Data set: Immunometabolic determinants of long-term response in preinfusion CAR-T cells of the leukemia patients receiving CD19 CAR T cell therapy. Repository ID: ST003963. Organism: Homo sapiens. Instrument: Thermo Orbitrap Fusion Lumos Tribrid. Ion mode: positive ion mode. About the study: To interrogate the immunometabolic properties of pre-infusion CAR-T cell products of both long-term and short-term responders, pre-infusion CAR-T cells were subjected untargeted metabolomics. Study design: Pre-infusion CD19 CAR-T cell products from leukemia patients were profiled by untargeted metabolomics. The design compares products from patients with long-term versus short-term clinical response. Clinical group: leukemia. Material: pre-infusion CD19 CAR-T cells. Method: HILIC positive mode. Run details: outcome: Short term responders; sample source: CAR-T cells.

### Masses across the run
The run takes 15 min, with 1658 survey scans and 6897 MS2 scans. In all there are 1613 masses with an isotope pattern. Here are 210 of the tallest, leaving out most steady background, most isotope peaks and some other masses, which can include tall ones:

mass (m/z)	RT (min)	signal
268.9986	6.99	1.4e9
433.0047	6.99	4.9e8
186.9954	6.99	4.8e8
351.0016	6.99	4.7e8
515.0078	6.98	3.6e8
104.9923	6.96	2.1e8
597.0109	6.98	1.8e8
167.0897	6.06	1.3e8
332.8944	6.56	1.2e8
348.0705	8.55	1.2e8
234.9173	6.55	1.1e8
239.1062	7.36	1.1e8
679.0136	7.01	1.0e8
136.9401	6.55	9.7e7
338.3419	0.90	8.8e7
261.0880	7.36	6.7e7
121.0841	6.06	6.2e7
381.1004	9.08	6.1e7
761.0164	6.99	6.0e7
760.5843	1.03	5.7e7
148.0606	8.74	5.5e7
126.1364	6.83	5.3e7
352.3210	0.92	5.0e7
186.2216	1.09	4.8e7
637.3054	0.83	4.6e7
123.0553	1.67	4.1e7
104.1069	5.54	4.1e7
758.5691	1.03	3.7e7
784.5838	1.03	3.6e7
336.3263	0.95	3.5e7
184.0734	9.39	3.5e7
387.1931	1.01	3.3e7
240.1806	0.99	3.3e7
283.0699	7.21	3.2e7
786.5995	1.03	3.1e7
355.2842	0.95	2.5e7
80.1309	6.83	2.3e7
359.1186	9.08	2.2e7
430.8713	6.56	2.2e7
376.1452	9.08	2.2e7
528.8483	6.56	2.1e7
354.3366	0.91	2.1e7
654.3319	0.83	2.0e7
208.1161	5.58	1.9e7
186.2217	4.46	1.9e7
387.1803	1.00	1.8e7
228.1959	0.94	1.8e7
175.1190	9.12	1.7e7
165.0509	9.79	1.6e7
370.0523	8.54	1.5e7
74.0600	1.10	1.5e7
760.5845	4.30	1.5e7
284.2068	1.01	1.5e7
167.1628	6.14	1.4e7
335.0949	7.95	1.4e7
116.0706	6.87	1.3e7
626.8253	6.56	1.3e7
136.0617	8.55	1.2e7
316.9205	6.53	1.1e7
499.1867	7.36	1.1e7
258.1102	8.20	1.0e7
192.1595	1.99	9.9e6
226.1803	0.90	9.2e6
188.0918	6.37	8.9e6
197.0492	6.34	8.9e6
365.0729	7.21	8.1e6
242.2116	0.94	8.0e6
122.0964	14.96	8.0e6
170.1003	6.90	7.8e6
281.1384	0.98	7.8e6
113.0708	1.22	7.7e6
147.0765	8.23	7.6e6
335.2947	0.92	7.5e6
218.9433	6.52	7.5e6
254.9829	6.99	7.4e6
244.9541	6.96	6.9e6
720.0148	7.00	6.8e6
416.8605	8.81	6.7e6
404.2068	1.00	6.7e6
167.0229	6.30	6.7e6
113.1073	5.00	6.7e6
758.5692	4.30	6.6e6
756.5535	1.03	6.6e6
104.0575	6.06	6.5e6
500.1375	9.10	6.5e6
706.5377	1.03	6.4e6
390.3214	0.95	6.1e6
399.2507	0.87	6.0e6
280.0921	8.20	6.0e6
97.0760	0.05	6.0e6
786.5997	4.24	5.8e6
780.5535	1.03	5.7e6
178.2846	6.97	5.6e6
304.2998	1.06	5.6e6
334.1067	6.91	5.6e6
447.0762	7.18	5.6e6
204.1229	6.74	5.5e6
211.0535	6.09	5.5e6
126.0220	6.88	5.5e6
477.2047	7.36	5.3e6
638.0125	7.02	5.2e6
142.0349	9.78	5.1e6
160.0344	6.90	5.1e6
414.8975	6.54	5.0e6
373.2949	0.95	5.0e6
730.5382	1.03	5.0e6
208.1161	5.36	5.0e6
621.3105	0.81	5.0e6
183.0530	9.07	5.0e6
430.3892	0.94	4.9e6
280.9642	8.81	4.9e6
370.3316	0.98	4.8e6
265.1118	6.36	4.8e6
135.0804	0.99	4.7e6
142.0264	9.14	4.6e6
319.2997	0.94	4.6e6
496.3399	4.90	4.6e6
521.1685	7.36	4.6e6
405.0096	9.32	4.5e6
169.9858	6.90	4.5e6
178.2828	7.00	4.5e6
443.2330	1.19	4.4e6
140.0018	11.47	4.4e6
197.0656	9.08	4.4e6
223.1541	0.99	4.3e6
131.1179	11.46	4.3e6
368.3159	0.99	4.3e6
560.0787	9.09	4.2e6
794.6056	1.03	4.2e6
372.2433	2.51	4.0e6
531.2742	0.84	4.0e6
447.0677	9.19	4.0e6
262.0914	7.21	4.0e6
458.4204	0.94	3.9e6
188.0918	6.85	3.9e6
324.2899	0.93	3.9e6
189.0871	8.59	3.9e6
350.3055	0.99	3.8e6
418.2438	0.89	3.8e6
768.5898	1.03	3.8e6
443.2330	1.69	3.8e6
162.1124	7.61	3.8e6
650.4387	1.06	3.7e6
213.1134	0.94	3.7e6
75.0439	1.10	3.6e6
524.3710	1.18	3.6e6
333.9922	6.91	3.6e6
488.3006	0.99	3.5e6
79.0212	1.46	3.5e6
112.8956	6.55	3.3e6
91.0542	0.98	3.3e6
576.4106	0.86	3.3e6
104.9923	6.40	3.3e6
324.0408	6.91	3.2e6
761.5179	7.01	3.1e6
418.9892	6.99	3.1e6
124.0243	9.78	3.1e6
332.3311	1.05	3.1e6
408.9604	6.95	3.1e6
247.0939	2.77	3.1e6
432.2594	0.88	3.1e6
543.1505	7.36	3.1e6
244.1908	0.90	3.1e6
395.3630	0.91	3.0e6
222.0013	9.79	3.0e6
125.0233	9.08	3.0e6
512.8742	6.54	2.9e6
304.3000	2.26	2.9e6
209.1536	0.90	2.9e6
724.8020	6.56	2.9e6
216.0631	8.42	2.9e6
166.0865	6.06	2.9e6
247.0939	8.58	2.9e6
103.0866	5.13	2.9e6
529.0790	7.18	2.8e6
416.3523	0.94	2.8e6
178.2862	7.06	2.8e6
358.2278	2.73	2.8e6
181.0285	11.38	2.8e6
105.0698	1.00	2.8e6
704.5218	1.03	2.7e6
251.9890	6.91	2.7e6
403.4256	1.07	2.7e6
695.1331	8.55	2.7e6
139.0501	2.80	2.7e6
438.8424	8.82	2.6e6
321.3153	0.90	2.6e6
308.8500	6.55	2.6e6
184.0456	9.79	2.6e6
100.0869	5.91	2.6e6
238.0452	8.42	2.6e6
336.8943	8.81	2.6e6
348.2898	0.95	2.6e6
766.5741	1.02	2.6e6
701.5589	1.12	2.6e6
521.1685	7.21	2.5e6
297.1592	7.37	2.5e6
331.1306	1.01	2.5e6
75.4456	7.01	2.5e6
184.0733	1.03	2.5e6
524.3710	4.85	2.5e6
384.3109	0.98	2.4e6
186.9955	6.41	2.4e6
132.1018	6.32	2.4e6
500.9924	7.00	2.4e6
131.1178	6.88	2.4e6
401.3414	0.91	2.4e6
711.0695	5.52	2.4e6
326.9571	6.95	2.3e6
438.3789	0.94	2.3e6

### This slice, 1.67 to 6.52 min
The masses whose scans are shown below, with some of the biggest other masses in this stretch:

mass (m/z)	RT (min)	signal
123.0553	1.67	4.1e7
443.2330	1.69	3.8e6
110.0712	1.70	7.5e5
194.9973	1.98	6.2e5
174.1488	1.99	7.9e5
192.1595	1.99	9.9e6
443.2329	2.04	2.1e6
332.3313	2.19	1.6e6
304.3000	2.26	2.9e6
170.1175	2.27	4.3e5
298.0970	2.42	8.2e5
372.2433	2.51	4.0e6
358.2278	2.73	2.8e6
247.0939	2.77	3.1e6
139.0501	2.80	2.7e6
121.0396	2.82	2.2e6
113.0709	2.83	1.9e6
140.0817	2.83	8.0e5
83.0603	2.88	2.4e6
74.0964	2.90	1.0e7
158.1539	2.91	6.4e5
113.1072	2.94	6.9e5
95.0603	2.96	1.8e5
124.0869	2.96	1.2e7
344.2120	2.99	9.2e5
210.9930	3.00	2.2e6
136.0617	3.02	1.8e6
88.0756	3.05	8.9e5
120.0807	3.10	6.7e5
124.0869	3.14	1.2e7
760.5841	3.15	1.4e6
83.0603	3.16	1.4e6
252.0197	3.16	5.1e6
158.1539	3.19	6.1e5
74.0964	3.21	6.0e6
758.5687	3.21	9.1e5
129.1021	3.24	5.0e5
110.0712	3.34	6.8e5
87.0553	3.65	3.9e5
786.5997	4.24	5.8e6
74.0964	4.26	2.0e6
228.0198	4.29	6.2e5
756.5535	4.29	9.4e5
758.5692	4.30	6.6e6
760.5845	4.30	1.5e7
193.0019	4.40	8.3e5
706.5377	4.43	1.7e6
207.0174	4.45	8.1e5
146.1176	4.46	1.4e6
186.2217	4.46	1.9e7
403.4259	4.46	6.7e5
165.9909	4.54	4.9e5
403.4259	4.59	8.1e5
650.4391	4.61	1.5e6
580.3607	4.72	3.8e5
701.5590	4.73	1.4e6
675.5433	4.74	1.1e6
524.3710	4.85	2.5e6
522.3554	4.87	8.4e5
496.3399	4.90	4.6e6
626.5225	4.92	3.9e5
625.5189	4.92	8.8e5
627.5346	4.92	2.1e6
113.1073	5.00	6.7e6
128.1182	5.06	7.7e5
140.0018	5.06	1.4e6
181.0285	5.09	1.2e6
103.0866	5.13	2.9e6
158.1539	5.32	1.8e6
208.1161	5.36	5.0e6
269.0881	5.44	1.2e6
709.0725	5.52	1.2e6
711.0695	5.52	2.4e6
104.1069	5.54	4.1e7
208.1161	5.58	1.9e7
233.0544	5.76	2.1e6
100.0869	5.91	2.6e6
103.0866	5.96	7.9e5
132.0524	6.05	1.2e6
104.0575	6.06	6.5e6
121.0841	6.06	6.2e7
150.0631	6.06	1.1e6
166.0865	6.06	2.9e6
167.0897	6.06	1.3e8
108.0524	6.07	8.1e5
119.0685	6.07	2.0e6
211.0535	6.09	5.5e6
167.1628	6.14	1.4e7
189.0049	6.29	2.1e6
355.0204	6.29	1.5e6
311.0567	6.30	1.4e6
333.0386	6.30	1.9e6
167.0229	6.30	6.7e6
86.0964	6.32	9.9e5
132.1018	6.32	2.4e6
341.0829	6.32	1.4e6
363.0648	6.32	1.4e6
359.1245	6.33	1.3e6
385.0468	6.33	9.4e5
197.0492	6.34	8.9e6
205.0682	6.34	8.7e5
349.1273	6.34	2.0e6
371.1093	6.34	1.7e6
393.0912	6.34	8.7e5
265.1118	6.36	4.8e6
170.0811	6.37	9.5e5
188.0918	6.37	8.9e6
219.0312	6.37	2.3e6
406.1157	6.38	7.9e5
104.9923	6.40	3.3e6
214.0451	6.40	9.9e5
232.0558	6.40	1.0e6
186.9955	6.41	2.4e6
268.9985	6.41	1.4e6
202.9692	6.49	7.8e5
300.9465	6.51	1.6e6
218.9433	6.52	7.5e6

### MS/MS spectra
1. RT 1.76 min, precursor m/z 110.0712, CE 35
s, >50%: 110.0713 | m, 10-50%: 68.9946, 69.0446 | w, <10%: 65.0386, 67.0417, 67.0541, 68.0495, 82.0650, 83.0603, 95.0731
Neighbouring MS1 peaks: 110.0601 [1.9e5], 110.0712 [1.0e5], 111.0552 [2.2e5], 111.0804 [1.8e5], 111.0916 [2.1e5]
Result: Ion formula C5H8N3+; adduct and structure open. The spectrum may be mixed.

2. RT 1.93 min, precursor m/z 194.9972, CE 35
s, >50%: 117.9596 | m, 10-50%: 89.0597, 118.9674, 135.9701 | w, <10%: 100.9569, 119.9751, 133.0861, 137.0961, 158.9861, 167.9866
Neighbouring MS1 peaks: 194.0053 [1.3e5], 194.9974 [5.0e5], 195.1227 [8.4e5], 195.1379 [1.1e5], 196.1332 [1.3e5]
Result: Likely inorganic or metal-containing ion. The spectrum may be mixed.

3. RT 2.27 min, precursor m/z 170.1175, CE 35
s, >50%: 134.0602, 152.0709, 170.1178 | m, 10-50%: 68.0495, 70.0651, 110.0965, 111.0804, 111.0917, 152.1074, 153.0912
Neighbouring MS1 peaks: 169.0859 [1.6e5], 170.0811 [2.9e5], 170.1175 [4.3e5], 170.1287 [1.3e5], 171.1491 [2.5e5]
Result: C9H16NO2+; most likely C9H15NO2 as [M+H]+. No structure assigned. The spectrum may be mixed.

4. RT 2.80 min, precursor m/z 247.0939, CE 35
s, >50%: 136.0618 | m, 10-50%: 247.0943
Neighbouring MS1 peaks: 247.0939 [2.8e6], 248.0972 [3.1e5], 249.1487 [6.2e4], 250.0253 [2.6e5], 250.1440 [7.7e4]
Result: C10H11N6O2+; most likely C10H10N6O2 as [M+H]+. No structure assigned. This scan alone may not settle the call.
Fragment ions:
  m/z 136.0618 C5H6N5+
  m/z 247.0943 C10H11N6O2+ (precursor)
Ranked candidates for C10H10N6O2 [M+H]+:
  Nc1ncnc2c1ncn2C1CCC(=O)NC1=O (in silico): 8%
  O=C1CCC(C(=O)Nc2ncnc3nc[nH]c23)N1 (in silico): 3%
  none of these: 89%

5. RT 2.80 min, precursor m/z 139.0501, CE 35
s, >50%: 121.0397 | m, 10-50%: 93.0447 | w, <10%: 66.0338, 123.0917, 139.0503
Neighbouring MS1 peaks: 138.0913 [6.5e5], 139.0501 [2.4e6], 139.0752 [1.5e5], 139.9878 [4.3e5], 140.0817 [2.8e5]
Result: Tentatively Urocanic acid, O=C(O)C=Cc1cnc[nH]1 (C6H6N2O2, [M+H]+). Class: Azoles.
Fragment ions:
  m/z 66.0338 C4H4N+
  m/z 93.0447 C5H5N2+
  m/z 121.0397 C6H5N2O+
  m/z 139.0503 C6H7N2O2+ (precursor)
Ranked candidates for C6H6N2O2 [M+H]+:
  Urocanic acid, O=C(O)C=Cc1cnc[nH]1: 62%
  none of these: 38%

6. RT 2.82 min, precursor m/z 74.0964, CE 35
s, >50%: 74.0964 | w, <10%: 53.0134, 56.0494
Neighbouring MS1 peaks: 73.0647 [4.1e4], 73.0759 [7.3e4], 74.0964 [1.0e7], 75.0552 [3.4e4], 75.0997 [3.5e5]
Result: Best ion formula, uncertain: C4H12N+. This scan alone may not settle the call.

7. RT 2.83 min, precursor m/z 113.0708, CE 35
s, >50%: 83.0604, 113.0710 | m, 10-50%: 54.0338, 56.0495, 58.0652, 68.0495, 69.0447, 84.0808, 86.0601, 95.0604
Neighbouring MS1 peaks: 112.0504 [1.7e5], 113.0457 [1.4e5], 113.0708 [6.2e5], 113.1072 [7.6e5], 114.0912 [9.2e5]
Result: C5H9N2O+; most likely C5H8N2O as [M+H]+. No structure assigned. The spectrum may be mixed.
Fragment ions:
  m/z 54.0338 C3H4N+
  m/z 56.0495 C3H6N+
  m/z 58.0652 C3H8N+
  m/z 68.0495 C4H6N+
  m/z 69.0447 C3H5N2+
  m/z 83.0604 C4H7N2+
  m/z 86.0601 C4H8NO+
  m/z 95.0604 C5H7N2+
  m/z 113.0710 C5H9N2O+ (precursor)

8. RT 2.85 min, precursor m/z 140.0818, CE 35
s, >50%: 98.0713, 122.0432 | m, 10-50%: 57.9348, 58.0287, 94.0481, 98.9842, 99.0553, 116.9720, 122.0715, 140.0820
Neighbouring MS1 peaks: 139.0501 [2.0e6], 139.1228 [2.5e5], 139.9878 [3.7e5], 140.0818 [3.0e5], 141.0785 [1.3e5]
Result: C6H10N3O+; most likely C6H9N3O as [M+H]+. No structure assigned. Much of the strong signal is not assigned to this ion. The spectrum may be mixed.

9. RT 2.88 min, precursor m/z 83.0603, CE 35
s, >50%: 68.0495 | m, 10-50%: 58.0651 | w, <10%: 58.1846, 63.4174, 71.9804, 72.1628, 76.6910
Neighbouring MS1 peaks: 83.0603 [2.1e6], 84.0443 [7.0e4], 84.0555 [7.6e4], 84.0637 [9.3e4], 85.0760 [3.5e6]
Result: Ion formula C4H7N2+; adduct and structure open. May be an in-source fragment.

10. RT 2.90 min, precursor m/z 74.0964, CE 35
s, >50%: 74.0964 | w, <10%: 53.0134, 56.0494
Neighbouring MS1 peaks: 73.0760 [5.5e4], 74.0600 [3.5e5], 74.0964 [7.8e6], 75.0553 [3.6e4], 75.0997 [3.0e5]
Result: Best ion formula, uncertain: C4H12N+. This scan alone may not settle the call.

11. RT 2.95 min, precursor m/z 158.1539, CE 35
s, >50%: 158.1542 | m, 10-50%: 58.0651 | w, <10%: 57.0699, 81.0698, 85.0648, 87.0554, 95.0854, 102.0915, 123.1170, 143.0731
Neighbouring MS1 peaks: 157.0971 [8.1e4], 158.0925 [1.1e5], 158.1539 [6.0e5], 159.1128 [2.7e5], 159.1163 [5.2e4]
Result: Tentatively 2,2,6,6-Tetramethyl-4-piperidinol, CC1(C)CC(O)CC(C)(C)N1 (C9H19NO, [M+H]+).
Fragment ions:
  m/z 57.0699 C4H9+
  m/z 58.0651 C3H8N+
  m/z 81.0698 C6H9+
  m/z 85.0648 C5H9O+
  m/z 95.0854 C7H11+
  m/z 102.0915 C5H12NO+
  m/z 123.1170 C9H15+
  m/z 158.1542 C9H20NO+ (precursor)
Ranked candidates for C9H19NO [M+H]+:
  2,2,6,6-Tetramethyl-4-piperidinol, CC1(C)CC(O)CC(C)(C)N1: 56%
  none of these: 44%

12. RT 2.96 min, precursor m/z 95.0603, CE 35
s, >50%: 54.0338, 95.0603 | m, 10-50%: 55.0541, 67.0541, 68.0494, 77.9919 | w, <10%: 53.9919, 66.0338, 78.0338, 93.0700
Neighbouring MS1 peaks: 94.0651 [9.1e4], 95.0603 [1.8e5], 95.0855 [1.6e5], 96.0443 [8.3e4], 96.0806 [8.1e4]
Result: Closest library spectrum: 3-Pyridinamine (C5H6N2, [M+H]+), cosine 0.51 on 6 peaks; too weak to name it. By mass alone: 78.0338 C5H4N+, 68.0494 C4H6N+, 67.0541 C5H7+, 54.0338 C3H4N+. The spectrum may be mixed.

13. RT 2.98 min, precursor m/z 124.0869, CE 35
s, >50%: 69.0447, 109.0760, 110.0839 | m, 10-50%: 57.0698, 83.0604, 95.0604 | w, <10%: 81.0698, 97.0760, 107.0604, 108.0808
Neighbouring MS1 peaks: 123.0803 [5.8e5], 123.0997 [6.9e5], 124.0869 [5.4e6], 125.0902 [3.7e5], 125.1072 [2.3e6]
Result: Ion formula C6H10N3+; adduct and structure open.

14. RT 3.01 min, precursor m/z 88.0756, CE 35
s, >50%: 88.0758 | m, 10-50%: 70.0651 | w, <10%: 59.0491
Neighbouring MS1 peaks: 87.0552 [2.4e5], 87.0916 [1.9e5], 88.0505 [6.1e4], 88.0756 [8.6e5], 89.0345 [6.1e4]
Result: C4H10NO+; most likely C4H9NO as [M+H]+. No structure assigned. This scan alone may not settle the call.
Fragment ions:
  m/z 59.0491 C3H7O+
  m/z 70.0651 C4H8N+
  m/z 88.0758 C4H10NO+ (precursor)
Ranked candidates for C4H9NO [M+H]+:
  2-(1-Aziridinyl)ethanol, OCCN1CC1: 24%
  2-aminobut-3-en-2-ol, C=CC(C)(N)O: 5%
  (1-methylaziridin-2-yl)methanol, CN1CC1CO: 4%
  none of these: 67%

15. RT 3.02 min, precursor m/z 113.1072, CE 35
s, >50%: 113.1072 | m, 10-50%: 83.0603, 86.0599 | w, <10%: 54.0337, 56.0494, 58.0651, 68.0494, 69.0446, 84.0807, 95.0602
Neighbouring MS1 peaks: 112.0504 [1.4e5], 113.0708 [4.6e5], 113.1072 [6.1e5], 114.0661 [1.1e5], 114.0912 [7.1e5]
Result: Tentatively 1,4-Diazabicyclo[2.2.2]octane, C1CN2CCN1CC2 or a related isomer (C6H12N2, [M+H]+). The spectrum may be mixed.
Fragment ions:
  m/z 54.0337 C3H4N+
  m/z 56.0494 C3H6N+
  m/z 58.0651 C3H8N+
  m/z 68.0494 C4H6N+
  m/z 69.0446 C3H5N2+
  m/z 83.0603 C4H7N2+
  m/z 84.0807 C5H10N+
  m/z 113.1072 C6H13N2+ (precursor)
Ranked candidates for C6H12N2 [M+H]+:
  1,4-Diazabicyclo[2.2.2]octane, C1CN2CCN1CC2: 40%
  none of these: 60%

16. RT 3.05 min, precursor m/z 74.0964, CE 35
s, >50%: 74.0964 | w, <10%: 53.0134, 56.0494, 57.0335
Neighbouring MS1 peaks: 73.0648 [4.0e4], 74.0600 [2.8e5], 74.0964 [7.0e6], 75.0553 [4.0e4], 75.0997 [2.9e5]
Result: Best ion formula, uncertain: C4H12N+.

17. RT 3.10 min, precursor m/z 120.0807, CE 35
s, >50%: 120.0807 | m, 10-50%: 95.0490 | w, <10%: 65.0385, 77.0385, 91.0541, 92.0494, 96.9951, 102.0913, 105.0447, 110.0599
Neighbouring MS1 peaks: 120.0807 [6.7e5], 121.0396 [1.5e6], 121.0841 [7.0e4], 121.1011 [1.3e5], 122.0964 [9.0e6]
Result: Ion formula C8H10N+; adduct and structure open.
Fragment ions:
  m/z 65.0385 C5H5+
  m/z 77.0385 C6H5+
  m/z 91.0541 C7H7+
  m/z 92.0494 C6H6N+
  m/z 120.0807 C8H10N+ (precursor)

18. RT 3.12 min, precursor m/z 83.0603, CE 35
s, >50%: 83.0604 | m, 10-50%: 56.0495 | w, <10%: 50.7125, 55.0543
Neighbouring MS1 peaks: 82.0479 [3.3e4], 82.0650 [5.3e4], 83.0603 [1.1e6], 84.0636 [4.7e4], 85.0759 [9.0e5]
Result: C4H7N2+; most likely C4H6N2 as [M+H]+. No structure assigned.
Fragment ions:
  m/z 56.0495 C3H6N+
  m/z 83.0604 C4H7N2+ (precursor)
Ranked candidates for C4H6N2 [M+H]+:
  Fomepizole, Cc1cn[nH]c1: 24%
  4-methylimidazole, Cc1cnc[nH]1: 6%
  N-methylpyrazole, Cn1cccn1: 3%
  none of these: 67%

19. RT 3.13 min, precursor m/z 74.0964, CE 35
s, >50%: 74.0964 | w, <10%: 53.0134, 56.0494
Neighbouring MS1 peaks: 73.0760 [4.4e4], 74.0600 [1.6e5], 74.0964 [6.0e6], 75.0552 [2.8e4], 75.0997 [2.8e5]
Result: Best ion formula, uncertain: C4H12N+. This scan alone may not settle the call.

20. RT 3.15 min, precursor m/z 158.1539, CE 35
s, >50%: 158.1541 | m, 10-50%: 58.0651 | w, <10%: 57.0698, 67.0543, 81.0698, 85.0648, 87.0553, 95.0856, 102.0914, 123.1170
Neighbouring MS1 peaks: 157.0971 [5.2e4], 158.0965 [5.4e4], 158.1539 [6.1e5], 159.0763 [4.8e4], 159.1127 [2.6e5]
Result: Tentatively 2,2,6,6-Tetramethyl-4-piperidinol, CC1(C)CC(O)CC(C)(C)N1 (C9H19NO, [M+H]+).
Fragment ions:
  m/z 57.0698 C4H9+
  m/z 58.0651 C3H8N+
  m/z 67.0543 C5H7+
  m/z 81.0698 C6H9+
  m/z 85.0648 C5H9O+
  m/z 95.0856 C7H11+
  m/z 102.0914 C5H12NO+
  m/z 123.1170 C9H15+
  m/z 158.1541 C9H20NO+ (precursor)
Ranked candidates for C9H19NO [M+H]+:
  2,2,6,6-Tetramethyl-4-piperidinol, CC1(C)CC(O)CC(C)(C)N1: 56%
  none of these: 44%

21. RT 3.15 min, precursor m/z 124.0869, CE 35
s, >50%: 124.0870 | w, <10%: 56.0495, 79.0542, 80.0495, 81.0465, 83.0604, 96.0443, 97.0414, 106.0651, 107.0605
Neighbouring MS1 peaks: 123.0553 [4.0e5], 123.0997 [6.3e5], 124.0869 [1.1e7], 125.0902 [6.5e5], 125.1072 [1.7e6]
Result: Ion formula C6H10N3+; adduct and structure open.

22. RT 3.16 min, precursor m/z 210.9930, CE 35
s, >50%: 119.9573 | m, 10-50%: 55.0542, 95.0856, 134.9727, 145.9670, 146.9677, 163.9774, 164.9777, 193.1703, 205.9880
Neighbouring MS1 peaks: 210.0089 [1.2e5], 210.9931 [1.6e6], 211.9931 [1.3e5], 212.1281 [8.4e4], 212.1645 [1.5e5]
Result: Likely inorganic or metal-containing ion.

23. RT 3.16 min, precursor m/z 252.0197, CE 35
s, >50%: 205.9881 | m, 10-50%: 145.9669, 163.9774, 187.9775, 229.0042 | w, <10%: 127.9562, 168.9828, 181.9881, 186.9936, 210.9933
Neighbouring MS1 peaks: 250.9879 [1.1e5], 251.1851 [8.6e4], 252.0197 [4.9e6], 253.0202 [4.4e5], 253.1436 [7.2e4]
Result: Likely inorganic or metal-containing ion.

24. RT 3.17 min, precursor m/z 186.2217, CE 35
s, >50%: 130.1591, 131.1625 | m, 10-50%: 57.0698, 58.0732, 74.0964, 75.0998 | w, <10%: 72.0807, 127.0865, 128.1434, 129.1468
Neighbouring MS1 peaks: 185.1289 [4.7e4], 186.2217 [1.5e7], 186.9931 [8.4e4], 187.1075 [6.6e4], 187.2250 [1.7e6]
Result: Ion formula C12H28N+; adduct and structure open. Much of the strong signal is not assigned to this ion.

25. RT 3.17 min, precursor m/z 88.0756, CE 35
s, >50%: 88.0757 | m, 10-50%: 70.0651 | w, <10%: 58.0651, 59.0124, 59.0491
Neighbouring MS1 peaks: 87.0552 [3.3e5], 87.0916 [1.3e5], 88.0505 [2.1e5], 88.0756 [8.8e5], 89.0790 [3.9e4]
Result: Ion formula C4H10NO+; adduct and structure open. This scan alone may not settle the call.
Fragment ions:
  m/z 58.0651 C3H8N+
  m/z 59.0491 C3H7O+
  m/z 70.0651 C4H8N+
  m/z 88.0757 C4H10NO+ (precursor)
Ranked candidates for C4H9NO [M+H]+:
  1,2-dimethylaziridin-2-ol, CN1CC1(C)O: 20%
  (1-methylaziridin-2-yl)methanol, CN1CC1CO: 5%
  3-aminobut-3-en-2-ol, C=C(N)C(C)O: 5%
  2-(1-Aziridinyl)ethanol, OCCN1CC1: 5%
  (prop-2-enylamino)methanol, C=CCNCO: 3%
  none of these: 62%

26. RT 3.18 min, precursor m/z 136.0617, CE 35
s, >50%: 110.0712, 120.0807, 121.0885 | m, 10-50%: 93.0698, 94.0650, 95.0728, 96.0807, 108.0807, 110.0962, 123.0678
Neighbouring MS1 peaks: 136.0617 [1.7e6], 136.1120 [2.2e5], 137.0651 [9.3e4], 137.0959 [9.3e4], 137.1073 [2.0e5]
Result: Ion formula C5H6N5+; adduct and structure open. This scan alone may not settle the call. Much of the strong signal is not assigned to this ion.

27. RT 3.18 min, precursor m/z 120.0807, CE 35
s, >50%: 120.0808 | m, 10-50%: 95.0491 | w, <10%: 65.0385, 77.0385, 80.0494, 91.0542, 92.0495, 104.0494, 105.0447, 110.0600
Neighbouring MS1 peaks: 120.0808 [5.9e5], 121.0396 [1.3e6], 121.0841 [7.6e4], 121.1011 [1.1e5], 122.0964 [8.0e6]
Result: Ion formula C8H10N+; adduct and structure open.
Fragment ions:
  m/z 65.0385 C5H5+
  m/z 77.0385 C6H5+
  m/z 80.0494 C5H6N+
  m/z 91.0542 C7H7+
  m/z 92.0495 C6H6N+
  m/z 104.0494 C7H6N+
  m/z 120.0808 C8H10N+ (precursor)

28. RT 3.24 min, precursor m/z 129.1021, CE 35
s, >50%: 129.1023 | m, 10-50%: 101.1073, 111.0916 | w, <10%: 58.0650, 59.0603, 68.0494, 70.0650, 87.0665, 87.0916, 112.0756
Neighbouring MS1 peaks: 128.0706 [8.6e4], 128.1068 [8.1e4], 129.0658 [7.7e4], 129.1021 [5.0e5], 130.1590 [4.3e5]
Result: C6H13N2O+; most likely C6H12N2O as [M+H]+. No structure assigned. This scan alone may not settle the call.
Fragment ions:
  m/z 58.0650 C3H8N+
  m/z 59.0603 C2H7N2+
  m/z 68.0494 C4H6N+
  m/z 70.0650 C4H8N+
  m/z 87.0916 C4H11N2+
  m/z 101.1073 C5H13N2+
  m/z 111.0916 C6H11N2+
  m/z 112.0756 C6H10NO+
  m/z 129.1023 C6H13N2O+ (precursor)
Ranked candidates for C6H12N2O [M+H]+:
  3-(ethylhydrazinylidene)butan-2-one, CCNN=C(C)C(C)=O: 31%
  none of these: 69%

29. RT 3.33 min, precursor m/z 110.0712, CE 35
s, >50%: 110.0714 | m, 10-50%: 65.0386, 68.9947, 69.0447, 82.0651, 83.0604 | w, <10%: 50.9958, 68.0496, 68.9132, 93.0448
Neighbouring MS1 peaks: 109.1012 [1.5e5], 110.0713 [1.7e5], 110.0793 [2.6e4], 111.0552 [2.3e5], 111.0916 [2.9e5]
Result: Ion formula C5H8N3+; adduct and structure open. The spectrum may be mixed.

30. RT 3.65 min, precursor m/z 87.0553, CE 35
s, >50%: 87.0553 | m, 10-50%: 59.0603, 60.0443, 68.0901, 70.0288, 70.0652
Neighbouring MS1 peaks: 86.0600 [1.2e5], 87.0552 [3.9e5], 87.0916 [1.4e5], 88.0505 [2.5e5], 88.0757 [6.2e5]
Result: C3H7N2O+; most likely C3H6N2O as [M+H]+. No structure assigned.
Fragment ions:
  m/z 59.0603 C2H7N2+
  m/z 60.0443 C2H6NO+
  m/z 70.0288 C3H4NO+
  m/z 87.0553 C3H7N2O+ (precursor)
Ranked candidates for C3H6N2O [M+H]+:
  2-Imidazolidinone, O=C1NCCN1: 33%
  3-(methylamino)aziridin-2-one, CNC1NC1=O: 7%
  2-oxopropanimidamide, CC(=O)C(=N)N: 6%
  none of these: 54%

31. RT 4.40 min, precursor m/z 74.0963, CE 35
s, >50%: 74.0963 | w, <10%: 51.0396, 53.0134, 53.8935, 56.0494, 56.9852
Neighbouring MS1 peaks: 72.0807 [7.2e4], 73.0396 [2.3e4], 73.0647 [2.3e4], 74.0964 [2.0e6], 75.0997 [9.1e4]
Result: Best ion formula, uncertain: C4H12N+. May be an in-source fragment.

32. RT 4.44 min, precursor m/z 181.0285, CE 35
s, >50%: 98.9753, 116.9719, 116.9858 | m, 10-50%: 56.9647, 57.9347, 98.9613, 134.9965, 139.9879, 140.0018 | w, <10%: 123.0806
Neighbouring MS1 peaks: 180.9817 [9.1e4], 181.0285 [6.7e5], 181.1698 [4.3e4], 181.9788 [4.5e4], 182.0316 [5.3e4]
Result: Likely inorganic or metal-containing ion.

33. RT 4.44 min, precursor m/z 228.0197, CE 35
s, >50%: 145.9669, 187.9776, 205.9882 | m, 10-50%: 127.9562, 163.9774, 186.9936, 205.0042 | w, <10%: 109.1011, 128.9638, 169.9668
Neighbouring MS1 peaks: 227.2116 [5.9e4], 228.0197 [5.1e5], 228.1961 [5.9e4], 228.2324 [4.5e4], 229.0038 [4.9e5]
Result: Likely inorganic or metal-containing ion.

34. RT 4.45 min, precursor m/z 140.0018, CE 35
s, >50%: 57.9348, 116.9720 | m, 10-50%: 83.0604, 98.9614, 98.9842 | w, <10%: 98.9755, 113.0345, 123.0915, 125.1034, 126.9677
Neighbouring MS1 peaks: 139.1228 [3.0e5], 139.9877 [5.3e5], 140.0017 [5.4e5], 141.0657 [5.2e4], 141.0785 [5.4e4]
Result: Likely inorganic or metal-containing ion. The spectrum may be mixed.

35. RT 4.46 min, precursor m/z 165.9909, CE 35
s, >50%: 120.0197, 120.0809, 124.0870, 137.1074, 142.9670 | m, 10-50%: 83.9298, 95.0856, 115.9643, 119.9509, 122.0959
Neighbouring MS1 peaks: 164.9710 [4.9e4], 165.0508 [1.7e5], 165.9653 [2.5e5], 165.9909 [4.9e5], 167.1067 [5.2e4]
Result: Unassigned.

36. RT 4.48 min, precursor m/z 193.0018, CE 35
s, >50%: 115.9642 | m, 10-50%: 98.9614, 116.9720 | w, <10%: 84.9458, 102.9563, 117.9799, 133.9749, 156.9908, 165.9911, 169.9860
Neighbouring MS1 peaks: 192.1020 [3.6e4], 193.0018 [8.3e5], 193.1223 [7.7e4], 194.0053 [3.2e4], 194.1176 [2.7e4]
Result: Likely inorganic or metal-containing ion.

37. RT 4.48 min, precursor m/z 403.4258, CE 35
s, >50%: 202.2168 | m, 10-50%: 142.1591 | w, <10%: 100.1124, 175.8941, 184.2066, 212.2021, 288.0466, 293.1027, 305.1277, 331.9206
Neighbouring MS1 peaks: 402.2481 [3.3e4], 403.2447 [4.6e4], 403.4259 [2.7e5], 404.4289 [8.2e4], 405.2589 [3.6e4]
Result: Best ion formula, uncertain: C24H55N2O2+.
Fragment ions:
  m/z 142.1591 C9H20N+
  m/z 202.2168 C12H28NO+

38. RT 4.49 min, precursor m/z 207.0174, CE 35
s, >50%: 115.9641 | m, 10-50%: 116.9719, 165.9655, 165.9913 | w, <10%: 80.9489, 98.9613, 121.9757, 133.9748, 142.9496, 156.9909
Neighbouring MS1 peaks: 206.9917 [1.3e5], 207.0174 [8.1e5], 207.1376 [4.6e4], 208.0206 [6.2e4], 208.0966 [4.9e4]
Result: Likely inorganic or metal-containing ion.

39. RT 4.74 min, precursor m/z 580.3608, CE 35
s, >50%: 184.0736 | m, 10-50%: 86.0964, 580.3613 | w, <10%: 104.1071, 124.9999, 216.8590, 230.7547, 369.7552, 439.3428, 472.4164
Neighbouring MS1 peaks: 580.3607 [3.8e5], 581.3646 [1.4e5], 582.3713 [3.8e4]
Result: C28H55NO9P+; most likely C28H54NO9P as [M+H]+. No structure assigned. Class: Glycerophospholipids.
Fragment ions:
  m/z 86.0964 C5H12N+
  m/z 124.9999 C2H6O4P+
  m/z 184.0736 C5H15NO4P+
  m/z 580.3613 C28H55NO9P+ (precursor)

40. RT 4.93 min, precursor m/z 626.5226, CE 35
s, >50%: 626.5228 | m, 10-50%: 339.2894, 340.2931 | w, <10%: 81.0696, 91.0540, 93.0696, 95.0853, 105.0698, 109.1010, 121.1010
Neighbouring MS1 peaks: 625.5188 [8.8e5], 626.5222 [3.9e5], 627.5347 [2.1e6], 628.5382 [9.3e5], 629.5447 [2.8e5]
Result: Ion formula C41H69O4+; adduct and structure open. Class: Glycerolipids. The selected precursor is its M+1 isotope peak.

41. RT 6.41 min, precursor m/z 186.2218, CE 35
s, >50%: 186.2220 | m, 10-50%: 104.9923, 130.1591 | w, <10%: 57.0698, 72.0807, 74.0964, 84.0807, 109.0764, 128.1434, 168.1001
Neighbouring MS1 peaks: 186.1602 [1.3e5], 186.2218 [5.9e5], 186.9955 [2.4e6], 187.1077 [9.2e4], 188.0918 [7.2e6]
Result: Ion formula C12H28N+; adduct and structure open.
Fragment ions:
  m/z 57.0698 C4H9+
  m/z 72.0807 C4H10N+
  m/z 74.0964 C4H12N+
  m/z 128.1434 C8H18N+
  m/z 130.1591 C8H20N+
  m/z 186.2220 C12H28N+ (precursor)

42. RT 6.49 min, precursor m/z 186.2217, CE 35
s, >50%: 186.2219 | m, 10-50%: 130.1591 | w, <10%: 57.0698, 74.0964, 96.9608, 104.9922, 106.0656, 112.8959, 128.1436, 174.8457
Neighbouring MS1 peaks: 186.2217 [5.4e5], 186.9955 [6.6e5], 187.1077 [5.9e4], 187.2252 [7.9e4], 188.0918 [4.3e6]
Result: Ion formula C12H28N+; adduct and structure open. Class: Organonitrogen compounds.
Fragment ions:
  m/z 57.0698 C4H9+
  m/z 74.0964 C4H12N+
  m/z 128.1436 C8H18N+
  m/z 130.1591 C8H20N+
  m/z 186.2219 C12H28N+ (precursor)

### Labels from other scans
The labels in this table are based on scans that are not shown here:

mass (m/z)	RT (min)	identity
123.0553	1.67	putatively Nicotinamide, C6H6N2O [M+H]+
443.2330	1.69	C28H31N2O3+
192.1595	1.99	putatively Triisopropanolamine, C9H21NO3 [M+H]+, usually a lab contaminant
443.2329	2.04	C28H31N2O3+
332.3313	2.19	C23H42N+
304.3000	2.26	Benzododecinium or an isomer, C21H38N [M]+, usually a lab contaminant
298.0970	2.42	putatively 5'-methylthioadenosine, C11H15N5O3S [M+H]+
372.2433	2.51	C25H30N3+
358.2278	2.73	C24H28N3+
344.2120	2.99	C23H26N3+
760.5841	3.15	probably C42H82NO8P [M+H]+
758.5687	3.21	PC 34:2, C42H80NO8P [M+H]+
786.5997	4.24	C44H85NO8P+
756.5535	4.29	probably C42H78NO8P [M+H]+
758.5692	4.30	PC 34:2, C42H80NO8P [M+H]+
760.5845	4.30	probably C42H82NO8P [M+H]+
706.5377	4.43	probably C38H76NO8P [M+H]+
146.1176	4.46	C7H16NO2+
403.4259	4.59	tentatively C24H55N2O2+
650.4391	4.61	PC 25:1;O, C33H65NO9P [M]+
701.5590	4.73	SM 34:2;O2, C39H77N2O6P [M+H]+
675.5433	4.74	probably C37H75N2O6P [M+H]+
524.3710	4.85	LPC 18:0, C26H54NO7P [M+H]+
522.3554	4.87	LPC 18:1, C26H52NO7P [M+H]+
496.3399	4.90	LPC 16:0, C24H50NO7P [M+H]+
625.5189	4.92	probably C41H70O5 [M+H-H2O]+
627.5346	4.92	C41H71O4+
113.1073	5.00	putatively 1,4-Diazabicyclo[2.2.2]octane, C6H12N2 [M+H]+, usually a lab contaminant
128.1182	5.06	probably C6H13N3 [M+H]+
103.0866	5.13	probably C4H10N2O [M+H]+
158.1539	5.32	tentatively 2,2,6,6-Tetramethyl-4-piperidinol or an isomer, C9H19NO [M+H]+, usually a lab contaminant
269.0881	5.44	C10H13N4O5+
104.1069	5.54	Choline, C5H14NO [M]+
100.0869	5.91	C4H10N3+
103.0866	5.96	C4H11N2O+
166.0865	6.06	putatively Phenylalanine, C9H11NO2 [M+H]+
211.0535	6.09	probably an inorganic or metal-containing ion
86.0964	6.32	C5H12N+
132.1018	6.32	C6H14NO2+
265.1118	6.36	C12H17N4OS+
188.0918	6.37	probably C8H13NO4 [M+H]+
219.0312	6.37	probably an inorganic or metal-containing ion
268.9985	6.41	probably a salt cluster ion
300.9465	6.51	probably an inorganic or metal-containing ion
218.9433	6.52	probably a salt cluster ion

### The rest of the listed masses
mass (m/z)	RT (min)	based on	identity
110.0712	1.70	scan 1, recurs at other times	probably C5H8N3+ (the spectrum may be mixed) (perhaps background, or a peak's tail)
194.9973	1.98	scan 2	probably an inorganic or metal-containing ion
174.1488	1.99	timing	probably [M+H-H2O]+ of the molecule that gives 192.1595 (putatively Triisopropanolamine), usually a lab contaminant
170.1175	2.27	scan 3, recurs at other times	probably C9H15NO2 [M+H]+ (the spectrum may be mixed) (perhaps background, or a peak's tail)
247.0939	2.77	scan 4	probably C10H10N6O2 [M+H]+
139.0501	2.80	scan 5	tentatively Urocanic acid, C6H6N2O2 [M+H]+
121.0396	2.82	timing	probably [M+H-H2O]+ of the molecule that gives 139.0501 (tentatively Urocanic acid)
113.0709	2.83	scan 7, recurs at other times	probably C5H8N2O [M+H]+ (the spectrum may be mixed) (perhaps background, or a peak's tail)
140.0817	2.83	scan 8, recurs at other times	probably C6H9N3O [M+H]+ (the spectrum may be mixed) (perhaps background, or a peak's tail)
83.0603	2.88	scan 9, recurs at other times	probably C4H7N2+ (perhaps background, or a peak's tail)
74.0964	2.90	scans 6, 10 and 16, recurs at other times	tentatively C4H12N+ (perhaps background, or a peak's tail)
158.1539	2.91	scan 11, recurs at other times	tentatively 2,2,6,6-Tetramethyl-4-piperidinol, C9H19NO [M+H]+, usually a lab contaminant (perhaps background, or a peak's tail)
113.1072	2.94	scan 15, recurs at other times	tentatively 1,4-Diazabicyclo[2.2.2]octane or an isomer, C6H12N2 [M+H]+ (the spectrum may be mixed), usually a lab contaminant (perhaps background, or a peak's tail)
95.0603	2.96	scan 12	unknown
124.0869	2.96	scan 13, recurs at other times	probably C6H10N3+ (perhaps background, or a peak's tail)
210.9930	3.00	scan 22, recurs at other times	probably an inorganic or metal-containing ion (perhaps background, or a peak's tail)
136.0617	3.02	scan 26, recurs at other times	probably C5H6N5+ (the spectrum may be mixed) (perhaps background, or a peak's tail)
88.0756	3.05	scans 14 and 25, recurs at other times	probably C4H9NO [M+H]+ (perhaps background, or a peak's tail)
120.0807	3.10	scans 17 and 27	C8H10N+
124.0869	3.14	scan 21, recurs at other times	probably C6H10N3+ (perhaps background, or a peak's tail)
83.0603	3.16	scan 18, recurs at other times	probably C4H6N2 [M+H]+ (perhaps background, or a peak's tail)
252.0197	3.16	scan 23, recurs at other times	probably an inorganic or metal-containing ion (perhaps background, or a peak's tail)
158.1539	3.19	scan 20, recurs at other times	tentatively 2,2,6,6-Tetramethyl-4-piperidinol, C9H19NO [M+H]+, usually a lab contaminant (perhaps background, or a peak's tail)
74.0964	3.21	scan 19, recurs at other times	tentatively C4H12N+ (perhaps background, or a peak's tail)
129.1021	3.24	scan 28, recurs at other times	probably C6H12N2O [M+H]+ (perhaps background, or a peak's tail)
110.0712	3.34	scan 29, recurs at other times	probably C5H8N3+ (the spectrum may be mixed) (perhaps background, or a peak's tail)
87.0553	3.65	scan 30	probably C3H6N2O [M+H]+
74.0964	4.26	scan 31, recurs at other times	tentatively C4H12N+ (perhaps background, or a peak's tail)
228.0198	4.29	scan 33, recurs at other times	probably an inorganic or metal-containing ion (perhaps background, or a peak's tail)
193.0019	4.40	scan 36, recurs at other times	probably an inorganic or metal-containing ion (perhaps background, or a peak's tail)
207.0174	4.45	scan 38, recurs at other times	probably an inorganic or metal-containing ion (perhaps background, or a peak's tail)
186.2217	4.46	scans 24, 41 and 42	probably C12H28N+ (the spectrum may be mixed)
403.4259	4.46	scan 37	tentatively C24H55N2O2+
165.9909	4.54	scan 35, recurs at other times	unknown (perhaps background, or a peak's tail)
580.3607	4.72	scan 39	probably C28H54NO9P [M+H]+
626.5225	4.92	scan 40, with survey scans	probably an isotope peak of 625.5189
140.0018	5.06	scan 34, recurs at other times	probably an inorganic or metal-containing ion (perhaps background, or a peak's tail)
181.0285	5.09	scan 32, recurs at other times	probably an inorganic or metal-containing ion (perhaps background, or a peak's tail)
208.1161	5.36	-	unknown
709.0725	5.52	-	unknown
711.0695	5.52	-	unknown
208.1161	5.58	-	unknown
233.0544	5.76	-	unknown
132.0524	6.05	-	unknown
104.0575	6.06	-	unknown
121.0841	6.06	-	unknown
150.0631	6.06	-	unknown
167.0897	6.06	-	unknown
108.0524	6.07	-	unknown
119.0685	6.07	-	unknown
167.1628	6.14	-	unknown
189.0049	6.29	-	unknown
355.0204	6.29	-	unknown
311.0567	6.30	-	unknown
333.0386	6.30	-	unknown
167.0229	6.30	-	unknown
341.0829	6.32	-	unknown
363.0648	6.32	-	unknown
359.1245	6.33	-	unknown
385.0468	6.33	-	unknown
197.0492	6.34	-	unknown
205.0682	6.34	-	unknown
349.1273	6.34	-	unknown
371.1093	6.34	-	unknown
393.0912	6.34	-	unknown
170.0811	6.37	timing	probably [M+H-H2O]+ of the molecule that gives 188.0918 (C8H13NO4)
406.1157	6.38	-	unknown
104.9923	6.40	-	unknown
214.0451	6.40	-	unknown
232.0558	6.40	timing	probably [M+2Na-H]+ of the molecule that gives 188.0918 (C8H13NO4)
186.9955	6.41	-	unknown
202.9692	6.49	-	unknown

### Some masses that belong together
- At 1.99 min, 2 masses probably come from one molecule, putatively Triisopropanolamine (C9H21NO3), usually a lab contaminant: 192.1595 [M+H]+ and 174.1488 [M+H-H2O]+.
- At 2.80 min, 2 masses probably come from one molecule, tentatively Urocanic acid (C6H6N2O2): 139.0501 [M+H]+ and 121.0396 [M+H-H2O]+.
- At 6.37 min, 3 masses probably come from one molecule, C8H13NO4: 188.0918 [M+H]+, 170.0811 [M+H-H2O]+ and 232.0558 [M+2Na-H]+.